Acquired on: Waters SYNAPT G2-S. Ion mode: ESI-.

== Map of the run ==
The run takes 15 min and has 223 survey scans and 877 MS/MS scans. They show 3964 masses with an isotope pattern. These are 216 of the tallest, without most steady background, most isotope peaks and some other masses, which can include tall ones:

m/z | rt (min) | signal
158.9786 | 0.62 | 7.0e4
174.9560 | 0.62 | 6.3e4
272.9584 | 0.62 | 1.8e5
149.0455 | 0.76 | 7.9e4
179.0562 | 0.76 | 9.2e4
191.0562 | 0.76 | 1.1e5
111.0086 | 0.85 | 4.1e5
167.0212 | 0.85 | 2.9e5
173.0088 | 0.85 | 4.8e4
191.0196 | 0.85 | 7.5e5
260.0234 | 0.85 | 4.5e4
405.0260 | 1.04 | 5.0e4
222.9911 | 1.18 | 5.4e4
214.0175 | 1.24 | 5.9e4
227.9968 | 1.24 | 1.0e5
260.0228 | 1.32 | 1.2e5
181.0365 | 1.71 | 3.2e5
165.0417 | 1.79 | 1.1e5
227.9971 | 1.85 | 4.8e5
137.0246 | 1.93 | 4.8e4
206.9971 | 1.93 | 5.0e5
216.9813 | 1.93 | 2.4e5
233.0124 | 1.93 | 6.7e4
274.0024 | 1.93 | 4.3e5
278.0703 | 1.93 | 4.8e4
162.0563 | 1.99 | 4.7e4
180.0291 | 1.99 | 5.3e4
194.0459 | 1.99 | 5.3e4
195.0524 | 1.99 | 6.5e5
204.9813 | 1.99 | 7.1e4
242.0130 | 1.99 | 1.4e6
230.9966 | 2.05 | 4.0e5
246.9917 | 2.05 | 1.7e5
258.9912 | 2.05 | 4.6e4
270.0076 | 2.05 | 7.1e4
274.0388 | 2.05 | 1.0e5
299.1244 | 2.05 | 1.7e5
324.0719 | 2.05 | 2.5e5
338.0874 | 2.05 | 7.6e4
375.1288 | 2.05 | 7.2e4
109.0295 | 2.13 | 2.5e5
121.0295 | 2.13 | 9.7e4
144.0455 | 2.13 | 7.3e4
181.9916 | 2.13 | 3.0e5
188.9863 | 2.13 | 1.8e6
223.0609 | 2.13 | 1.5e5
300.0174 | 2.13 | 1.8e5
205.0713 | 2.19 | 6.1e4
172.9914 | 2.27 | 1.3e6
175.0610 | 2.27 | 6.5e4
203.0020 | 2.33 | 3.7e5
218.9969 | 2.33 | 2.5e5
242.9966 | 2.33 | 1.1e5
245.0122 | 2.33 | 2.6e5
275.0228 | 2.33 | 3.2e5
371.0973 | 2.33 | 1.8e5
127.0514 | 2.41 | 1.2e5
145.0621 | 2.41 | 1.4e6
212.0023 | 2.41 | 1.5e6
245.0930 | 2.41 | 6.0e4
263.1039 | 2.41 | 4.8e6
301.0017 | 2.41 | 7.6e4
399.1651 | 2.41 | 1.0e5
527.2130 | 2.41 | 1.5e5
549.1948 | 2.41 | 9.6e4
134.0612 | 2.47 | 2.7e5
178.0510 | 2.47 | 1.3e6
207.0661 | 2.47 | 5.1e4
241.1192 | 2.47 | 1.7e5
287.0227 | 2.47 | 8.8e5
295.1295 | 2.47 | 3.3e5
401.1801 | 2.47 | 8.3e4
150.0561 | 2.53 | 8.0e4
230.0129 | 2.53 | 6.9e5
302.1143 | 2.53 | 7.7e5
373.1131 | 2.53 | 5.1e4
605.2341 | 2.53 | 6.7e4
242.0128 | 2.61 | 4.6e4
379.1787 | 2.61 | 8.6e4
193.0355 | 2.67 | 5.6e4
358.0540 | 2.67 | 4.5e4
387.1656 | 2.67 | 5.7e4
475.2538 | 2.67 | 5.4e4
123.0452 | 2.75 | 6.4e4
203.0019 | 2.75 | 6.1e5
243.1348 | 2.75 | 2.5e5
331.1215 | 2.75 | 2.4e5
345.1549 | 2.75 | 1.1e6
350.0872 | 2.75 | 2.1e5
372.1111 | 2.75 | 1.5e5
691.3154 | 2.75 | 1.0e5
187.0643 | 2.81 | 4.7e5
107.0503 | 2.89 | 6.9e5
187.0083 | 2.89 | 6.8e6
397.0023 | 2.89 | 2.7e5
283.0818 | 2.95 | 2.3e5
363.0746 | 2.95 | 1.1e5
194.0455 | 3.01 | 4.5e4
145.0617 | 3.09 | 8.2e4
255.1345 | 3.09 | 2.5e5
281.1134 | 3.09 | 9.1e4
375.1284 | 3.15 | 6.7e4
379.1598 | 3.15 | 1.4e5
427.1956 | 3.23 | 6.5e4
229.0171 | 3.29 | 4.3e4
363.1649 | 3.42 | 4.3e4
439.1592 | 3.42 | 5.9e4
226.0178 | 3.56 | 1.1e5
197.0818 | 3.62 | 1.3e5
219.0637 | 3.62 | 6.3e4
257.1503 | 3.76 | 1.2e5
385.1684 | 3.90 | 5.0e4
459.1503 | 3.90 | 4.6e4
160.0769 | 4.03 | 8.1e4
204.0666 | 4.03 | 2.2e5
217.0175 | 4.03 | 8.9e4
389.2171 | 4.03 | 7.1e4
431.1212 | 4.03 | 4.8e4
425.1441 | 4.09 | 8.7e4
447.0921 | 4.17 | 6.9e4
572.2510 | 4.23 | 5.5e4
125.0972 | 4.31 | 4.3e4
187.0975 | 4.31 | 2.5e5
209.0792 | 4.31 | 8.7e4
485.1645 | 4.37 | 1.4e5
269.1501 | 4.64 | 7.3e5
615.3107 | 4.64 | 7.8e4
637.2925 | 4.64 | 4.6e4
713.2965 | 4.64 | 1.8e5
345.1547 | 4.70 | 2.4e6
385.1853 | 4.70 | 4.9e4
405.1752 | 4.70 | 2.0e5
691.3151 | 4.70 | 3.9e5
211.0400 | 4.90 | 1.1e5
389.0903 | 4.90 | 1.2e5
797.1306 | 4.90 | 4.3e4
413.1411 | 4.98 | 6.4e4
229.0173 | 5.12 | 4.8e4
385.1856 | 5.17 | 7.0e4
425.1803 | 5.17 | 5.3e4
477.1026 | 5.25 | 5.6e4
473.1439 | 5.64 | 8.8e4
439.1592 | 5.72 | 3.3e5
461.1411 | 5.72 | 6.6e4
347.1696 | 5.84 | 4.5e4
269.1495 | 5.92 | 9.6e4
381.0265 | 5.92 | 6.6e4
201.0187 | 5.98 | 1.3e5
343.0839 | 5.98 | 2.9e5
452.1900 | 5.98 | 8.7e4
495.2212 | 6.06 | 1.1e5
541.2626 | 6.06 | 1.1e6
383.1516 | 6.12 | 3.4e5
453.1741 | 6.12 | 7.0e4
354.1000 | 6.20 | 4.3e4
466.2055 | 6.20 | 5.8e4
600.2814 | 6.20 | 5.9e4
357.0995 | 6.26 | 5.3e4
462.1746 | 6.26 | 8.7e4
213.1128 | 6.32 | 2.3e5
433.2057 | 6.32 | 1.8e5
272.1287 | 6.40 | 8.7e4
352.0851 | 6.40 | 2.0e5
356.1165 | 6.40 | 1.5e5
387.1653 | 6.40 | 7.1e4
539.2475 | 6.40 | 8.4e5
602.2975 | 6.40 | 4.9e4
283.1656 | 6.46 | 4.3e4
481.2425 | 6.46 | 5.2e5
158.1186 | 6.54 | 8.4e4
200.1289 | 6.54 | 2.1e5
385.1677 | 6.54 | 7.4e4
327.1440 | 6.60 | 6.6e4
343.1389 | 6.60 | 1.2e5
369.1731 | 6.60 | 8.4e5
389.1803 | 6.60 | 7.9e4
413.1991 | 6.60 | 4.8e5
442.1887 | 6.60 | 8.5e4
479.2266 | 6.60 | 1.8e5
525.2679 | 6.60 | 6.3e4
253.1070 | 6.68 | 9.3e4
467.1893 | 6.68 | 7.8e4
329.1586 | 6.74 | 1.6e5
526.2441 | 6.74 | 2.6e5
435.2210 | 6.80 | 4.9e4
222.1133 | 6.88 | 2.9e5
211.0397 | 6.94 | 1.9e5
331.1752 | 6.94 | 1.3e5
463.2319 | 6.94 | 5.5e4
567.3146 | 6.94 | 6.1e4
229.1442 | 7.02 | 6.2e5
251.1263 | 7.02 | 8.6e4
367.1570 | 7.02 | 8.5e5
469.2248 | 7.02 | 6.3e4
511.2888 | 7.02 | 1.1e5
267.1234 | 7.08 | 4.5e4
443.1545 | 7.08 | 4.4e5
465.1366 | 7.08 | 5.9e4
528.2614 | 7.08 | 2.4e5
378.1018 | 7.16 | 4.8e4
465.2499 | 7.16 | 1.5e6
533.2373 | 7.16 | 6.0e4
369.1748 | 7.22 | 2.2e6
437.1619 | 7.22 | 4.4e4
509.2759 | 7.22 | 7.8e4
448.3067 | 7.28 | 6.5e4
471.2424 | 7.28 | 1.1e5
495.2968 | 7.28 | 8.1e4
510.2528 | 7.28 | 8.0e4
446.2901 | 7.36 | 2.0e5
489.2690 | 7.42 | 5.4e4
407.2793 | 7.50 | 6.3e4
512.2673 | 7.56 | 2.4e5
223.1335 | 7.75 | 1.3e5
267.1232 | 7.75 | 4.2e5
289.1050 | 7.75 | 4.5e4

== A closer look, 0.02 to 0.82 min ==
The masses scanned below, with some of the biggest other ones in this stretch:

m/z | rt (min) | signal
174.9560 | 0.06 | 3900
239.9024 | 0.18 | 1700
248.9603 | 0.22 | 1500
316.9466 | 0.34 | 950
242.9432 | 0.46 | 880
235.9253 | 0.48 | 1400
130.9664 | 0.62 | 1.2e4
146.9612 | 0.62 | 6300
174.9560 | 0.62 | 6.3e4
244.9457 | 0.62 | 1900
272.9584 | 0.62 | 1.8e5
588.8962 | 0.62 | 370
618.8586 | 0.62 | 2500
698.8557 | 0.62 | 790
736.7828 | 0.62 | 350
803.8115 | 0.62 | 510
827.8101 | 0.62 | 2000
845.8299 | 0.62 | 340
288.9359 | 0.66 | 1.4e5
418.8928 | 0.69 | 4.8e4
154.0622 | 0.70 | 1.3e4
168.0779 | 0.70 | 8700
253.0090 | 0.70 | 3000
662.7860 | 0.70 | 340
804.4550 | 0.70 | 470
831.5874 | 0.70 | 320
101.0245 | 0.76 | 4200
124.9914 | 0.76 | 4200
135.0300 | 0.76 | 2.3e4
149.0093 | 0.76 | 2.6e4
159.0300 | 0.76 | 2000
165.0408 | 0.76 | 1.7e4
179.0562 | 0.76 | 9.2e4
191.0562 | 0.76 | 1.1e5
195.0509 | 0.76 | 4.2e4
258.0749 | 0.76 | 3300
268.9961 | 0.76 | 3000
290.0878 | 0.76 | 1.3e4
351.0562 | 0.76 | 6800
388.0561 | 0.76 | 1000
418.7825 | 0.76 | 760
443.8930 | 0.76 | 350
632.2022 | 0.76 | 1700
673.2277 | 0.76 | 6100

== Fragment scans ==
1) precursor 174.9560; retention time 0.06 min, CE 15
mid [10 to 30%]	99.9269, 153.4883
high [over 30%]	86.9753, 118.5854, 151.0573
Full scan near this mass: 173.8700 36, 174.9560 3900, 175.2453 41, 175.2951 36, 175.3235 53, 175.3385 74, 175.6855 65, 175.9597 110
Likely inorganic or metal-containing ion. This scan alone may not settle the call. Estimated probability 0.78.

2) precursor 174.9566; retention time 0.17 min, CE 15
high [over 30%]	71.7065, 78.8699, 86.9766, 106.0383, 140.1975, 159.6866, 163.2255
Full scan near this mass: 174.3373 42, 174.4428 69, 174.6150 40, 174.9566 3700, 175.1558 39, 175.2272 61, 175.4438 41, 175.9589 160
Ion formula probably CH5O6P2-. Much of the strong signal is not assigned to this ion.

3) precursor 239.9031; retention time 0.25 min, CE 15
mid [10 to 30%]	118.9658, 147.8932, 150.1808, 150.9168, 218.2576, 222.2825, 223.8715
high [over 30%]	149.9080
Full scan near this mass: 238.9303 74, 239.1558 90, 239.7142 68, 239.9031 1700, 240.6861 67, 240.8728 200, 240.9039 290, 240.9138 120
Likely inorganic or metal-containing ion. This scan alone may not settle the call. Estimated probability 0.78.

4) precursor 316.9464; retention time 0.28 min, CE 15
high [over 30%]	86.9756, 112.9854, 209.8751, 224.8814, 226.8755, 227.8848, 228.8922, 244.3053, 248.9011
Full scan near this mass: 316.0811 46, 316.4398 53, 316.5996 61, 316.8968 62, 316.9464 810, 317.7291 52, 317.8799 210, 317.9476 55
Likely inorganic or metal-containing ion. This scan alone may not settle the call. Estimated probability 0.78.

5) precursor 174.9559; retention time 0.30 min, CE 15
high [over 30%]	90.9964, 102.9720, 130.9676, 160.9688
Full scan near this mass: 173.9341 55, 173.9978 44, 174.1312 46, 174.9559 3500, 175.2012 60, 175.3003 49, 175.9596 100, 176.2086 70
Ion formula probably CH5O6P2-. Much of the strong signal is not assigned to this ion.

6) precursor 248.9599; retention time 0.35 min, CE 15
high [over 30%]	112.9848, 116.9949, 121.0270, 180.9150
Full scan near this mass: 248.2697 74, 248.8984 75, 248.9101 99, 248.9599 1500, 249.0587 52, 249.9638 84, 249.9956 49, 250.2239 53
Likely inorganic or metal-containing ion. This scan alone may not settle the call. Estimated probability 0.78.

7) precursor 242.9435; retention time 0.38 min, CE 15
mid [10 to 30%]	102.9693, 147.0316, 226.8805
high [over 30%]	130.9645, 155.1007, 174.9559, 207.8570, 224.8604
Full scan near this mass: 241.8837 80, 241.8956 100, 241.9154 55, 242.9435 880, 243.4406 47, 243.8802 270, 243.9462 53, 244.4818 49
Likely inorganic or metal-containing ion. This scan alone may not settle the call. Estimated probability 0.78.

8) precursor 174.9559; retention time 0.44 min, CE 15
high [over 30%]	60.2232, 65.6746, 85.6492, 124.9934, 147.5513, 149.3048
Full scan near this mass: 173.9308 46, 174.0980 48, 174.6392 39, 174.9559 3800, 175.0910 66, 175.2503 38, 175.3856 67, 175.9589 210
Likely inorganic or metal-containing ion. This scan alone may not settle the call. Estimated probability 0.78.

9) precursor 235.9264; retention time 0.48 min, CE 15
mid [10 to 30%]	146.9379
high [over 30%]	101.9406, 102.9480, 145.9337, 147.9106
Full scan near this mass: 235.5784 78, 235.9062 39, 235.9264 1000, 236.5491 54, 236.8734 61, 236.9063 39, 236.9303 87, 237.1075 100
Likely inorganic or metal-containing ion. Estimated probability 0.80.

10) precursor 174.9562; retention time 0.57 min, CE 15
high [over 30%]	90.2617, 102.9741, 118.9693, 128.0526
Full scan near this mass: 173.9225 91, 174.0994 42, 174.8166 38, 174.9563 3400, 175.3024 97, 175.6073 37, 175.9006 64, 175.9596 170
Ion formula probably CH5O6P2-. Much of the strong signal is not assigned to this ion.

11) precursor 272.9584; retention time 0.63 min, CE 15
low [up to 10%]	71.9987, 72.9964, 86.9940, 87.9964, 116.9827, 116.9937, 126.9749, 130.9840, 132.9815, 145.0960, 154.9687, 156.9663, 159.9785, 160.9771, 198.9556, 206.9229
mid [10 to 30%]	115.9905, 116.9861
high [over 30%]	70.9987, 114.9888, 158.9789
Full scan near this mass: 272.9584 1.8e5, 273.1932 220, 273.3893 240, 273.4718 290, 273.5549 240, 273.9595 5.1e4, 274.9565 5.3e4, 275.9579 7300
Likely inorganic or metal-containing ion. This scan alone may not settle the call. Estimated probability 0.78.

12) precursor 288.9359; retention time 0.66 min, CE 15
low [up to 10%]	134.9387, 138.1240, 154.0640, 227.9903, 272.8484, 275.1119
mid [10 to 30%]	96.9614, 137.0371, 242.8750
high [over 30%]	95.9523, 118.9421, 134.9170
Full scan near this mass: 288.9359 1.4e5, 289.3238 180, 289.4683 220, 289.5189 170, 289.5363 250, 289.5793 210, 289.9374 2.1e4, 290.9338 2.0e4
Likely inorganic or metal-containing ion. Estimated probability 0.80.

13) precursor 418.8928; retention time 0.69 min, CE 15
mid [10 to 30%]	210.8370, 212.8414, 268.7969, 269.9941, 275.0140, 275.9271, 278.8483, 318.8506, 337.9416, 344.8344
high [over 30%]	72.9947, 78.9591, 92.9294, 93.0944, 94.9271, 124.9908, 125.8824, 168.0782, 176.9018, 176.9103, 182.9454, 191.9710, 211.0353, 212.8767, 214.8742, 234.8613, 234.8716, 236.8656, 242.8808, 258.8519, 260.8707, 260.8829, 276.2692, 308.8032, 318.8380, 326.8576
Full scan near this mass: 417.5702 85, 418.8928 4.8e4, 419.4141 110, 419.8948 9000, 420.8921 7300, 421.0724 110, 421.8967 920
Likely inorganic or metal-containing ion. This scan alone may not settle the call. Estimated probability 0.78.

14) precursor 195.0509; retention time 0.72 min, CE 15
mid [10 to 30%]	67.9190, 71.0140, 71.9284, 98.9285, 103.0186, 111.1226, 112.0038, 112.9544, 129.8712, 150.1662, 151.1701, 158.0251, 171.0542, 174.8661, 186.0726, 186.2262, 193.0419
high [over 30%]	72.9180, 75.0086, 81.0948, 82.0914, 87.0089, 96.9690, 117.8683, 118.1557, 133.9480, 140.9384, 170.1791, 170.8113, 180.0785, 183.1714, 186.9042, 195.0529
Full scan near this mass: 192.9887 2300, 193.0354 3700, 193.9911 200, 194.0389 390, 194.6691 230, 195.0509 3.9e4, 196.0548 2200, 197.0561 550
Ion formula probably C6H11O7-. Much of the strong signal is not assigned to this ion.

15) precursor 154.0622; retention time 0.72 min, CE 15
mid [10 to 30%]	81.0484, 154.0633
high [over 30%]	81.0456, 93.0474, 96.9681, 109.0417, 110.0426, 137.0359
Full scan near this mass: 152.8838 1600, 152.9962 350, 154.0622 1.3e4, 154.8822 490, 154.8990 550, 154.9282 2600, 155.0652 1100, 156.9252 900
Tentatively histidine, NC(Cc1c[nH]cn1)C(=O)O (C6H9N3O2, [M-H]-). Estimated probability 0.61.
Possible structures for C6H9N3O2 [M-H]- (probability):
- histidine, NC(Cc1c[nH]cn1)C(=O)O, p=0.61
- 3-Imidazolyl-alanine, NC(Cc1ncc[nH]1)C(=O)O, p=0.04
- 2-amino-3-(2H-imidazol-2-yl)propanoic acid, NC(CC1N=CC=N1)C(=O)O, p=0.03
- none of these, p=0.32
Peak assignments:
- 81.0456: C4H5N2- loss of C2H3NO2
- 109.0417: C5H5N2O- loss of CH3NO
- 137.0359: C6H5N2O2- loss of NH3
- 154.0633: precursor

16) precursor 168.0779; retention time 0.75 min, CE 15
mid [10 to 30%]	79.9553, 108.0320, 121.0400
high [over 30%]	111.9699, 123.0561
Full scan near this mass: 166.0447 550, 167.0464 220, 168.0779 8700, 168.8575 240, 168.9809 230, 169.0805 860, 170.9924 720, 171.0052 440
Likely formula C7H11N3O2 ([M-H]-, ion C7H10N3O2-). Estimated probability 0.89.
Possible structures for C7H11N3O2 [M-H]- (probability):
- Ipronidazole, CC(C)c1ncc([N+](=O)[O-])n1C, p=0.37
- Cc1c(NO)cc(N)c(O)c1N (in silico), p=0.03
- none of these, p=0.60
Peak assignments:
- 121.0400: C6H5N2O- loss of CH5NO
- 123.0561: C6H7N2O- loss of CH3NO

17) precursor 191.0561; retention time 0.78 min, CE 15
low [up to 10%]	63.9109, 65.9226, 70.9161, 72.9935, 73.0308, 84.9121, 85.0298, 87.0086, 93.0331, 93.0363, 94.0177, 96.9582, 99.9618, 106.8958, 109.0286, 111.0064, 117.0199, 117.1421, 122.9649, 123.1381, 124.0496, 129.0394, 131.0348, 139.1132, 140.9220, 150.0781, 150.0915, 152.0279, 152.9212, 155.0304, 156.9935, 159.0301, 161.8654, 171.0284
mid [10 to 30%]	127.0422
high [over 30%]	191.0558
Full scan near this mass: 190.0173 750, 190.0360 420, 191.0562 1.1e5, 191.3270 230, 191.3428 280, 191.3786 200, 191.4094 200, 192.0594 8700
Ion formula probably C7H11O6-.

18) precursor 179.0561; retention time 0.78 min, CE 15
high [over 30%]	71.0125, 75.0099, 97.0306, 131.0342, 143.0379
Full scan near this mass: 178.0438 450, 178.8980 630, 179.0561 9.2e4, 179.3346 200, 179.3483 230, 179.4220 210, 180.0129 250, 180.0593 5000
Likely formula C6H12O6 ([M-H]-, ion C6H11O6-). Estimated probability 0.84.
Possible structures for C6H12O6 [M-H]- (probability):
- OC(O)C1OC(O)C(O)CC1O (in silico), p=0.10
- 2,3,4,5-tetrahydroxyhexanoic acid, CC(O)C(O)C(O)C(O)C(=O)O, p=0.06
- none of these, p=0.84
Peak assignments:
- 71.0125: C3H3O2- loss of C3H8O4
- 75.0099: C2H3O3- loss of C4H8O3
- 97.0306: C5H5O2-
- 131.0342: C5H7O4- loss of CH4O2

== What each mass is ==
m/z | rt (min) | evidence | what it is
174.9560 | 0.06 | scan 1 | probably an inorganic or metal-containing ion
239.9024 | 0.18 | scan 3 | probably an inorganic or metal-containing ion
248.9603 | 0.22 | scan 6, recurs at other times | probably an inorganic or metal-containing ion (perhaps background, or a peak's tail)
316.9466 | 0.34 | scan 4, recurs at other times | probably an inorganic or metal-containing ion (perhaps background, or a peak's tail)
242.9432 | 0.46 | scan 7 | probably an inorganic or metal-containing ion
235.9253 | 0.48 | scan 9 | probably an inorganic or metal-containing ion
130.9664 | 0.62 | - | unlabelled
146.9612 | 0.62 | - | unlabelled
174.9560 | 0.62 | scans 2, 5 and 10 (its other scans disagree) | tentatively CH5O6P2- (the spectrum may be mixed)
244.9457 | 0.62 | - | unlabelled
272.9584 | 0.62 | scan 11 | probably an inorganic or metal-containing ion
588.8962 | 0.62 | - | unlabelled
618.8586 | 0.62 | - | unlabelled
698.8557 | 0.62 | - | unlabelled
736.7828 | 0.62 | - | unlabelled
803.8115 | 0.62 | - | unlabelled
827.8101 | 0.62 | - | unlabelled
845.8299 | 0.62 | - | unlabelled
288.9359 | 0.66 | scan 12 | probably an inorganic or metal-containing ion
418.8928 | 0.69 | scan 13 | probably an inorganic or metal-containing ion
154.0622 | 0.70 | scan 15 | tentatively histidine, C6H9N3O2 [M-H]-
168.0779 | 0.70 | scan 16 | probably C7H11N3O2 [M-H]-
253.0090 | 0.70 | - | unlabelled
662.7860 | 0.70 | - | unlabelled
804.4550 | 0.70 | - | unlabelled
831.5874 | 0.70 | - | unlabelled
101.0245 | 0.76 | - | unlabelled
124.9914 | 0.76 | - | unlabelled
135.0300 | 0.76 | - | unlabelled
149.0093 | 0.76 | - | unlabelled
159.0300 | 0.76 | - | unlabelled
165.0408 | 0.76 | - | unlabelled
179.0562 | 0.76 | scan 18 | probably C6H12O6 [M-H]-
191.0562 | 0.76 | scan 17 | tentatively C7H11O6-
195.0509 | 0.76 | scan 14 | tentatively C6H11O7- (the spectrum may be mixed)
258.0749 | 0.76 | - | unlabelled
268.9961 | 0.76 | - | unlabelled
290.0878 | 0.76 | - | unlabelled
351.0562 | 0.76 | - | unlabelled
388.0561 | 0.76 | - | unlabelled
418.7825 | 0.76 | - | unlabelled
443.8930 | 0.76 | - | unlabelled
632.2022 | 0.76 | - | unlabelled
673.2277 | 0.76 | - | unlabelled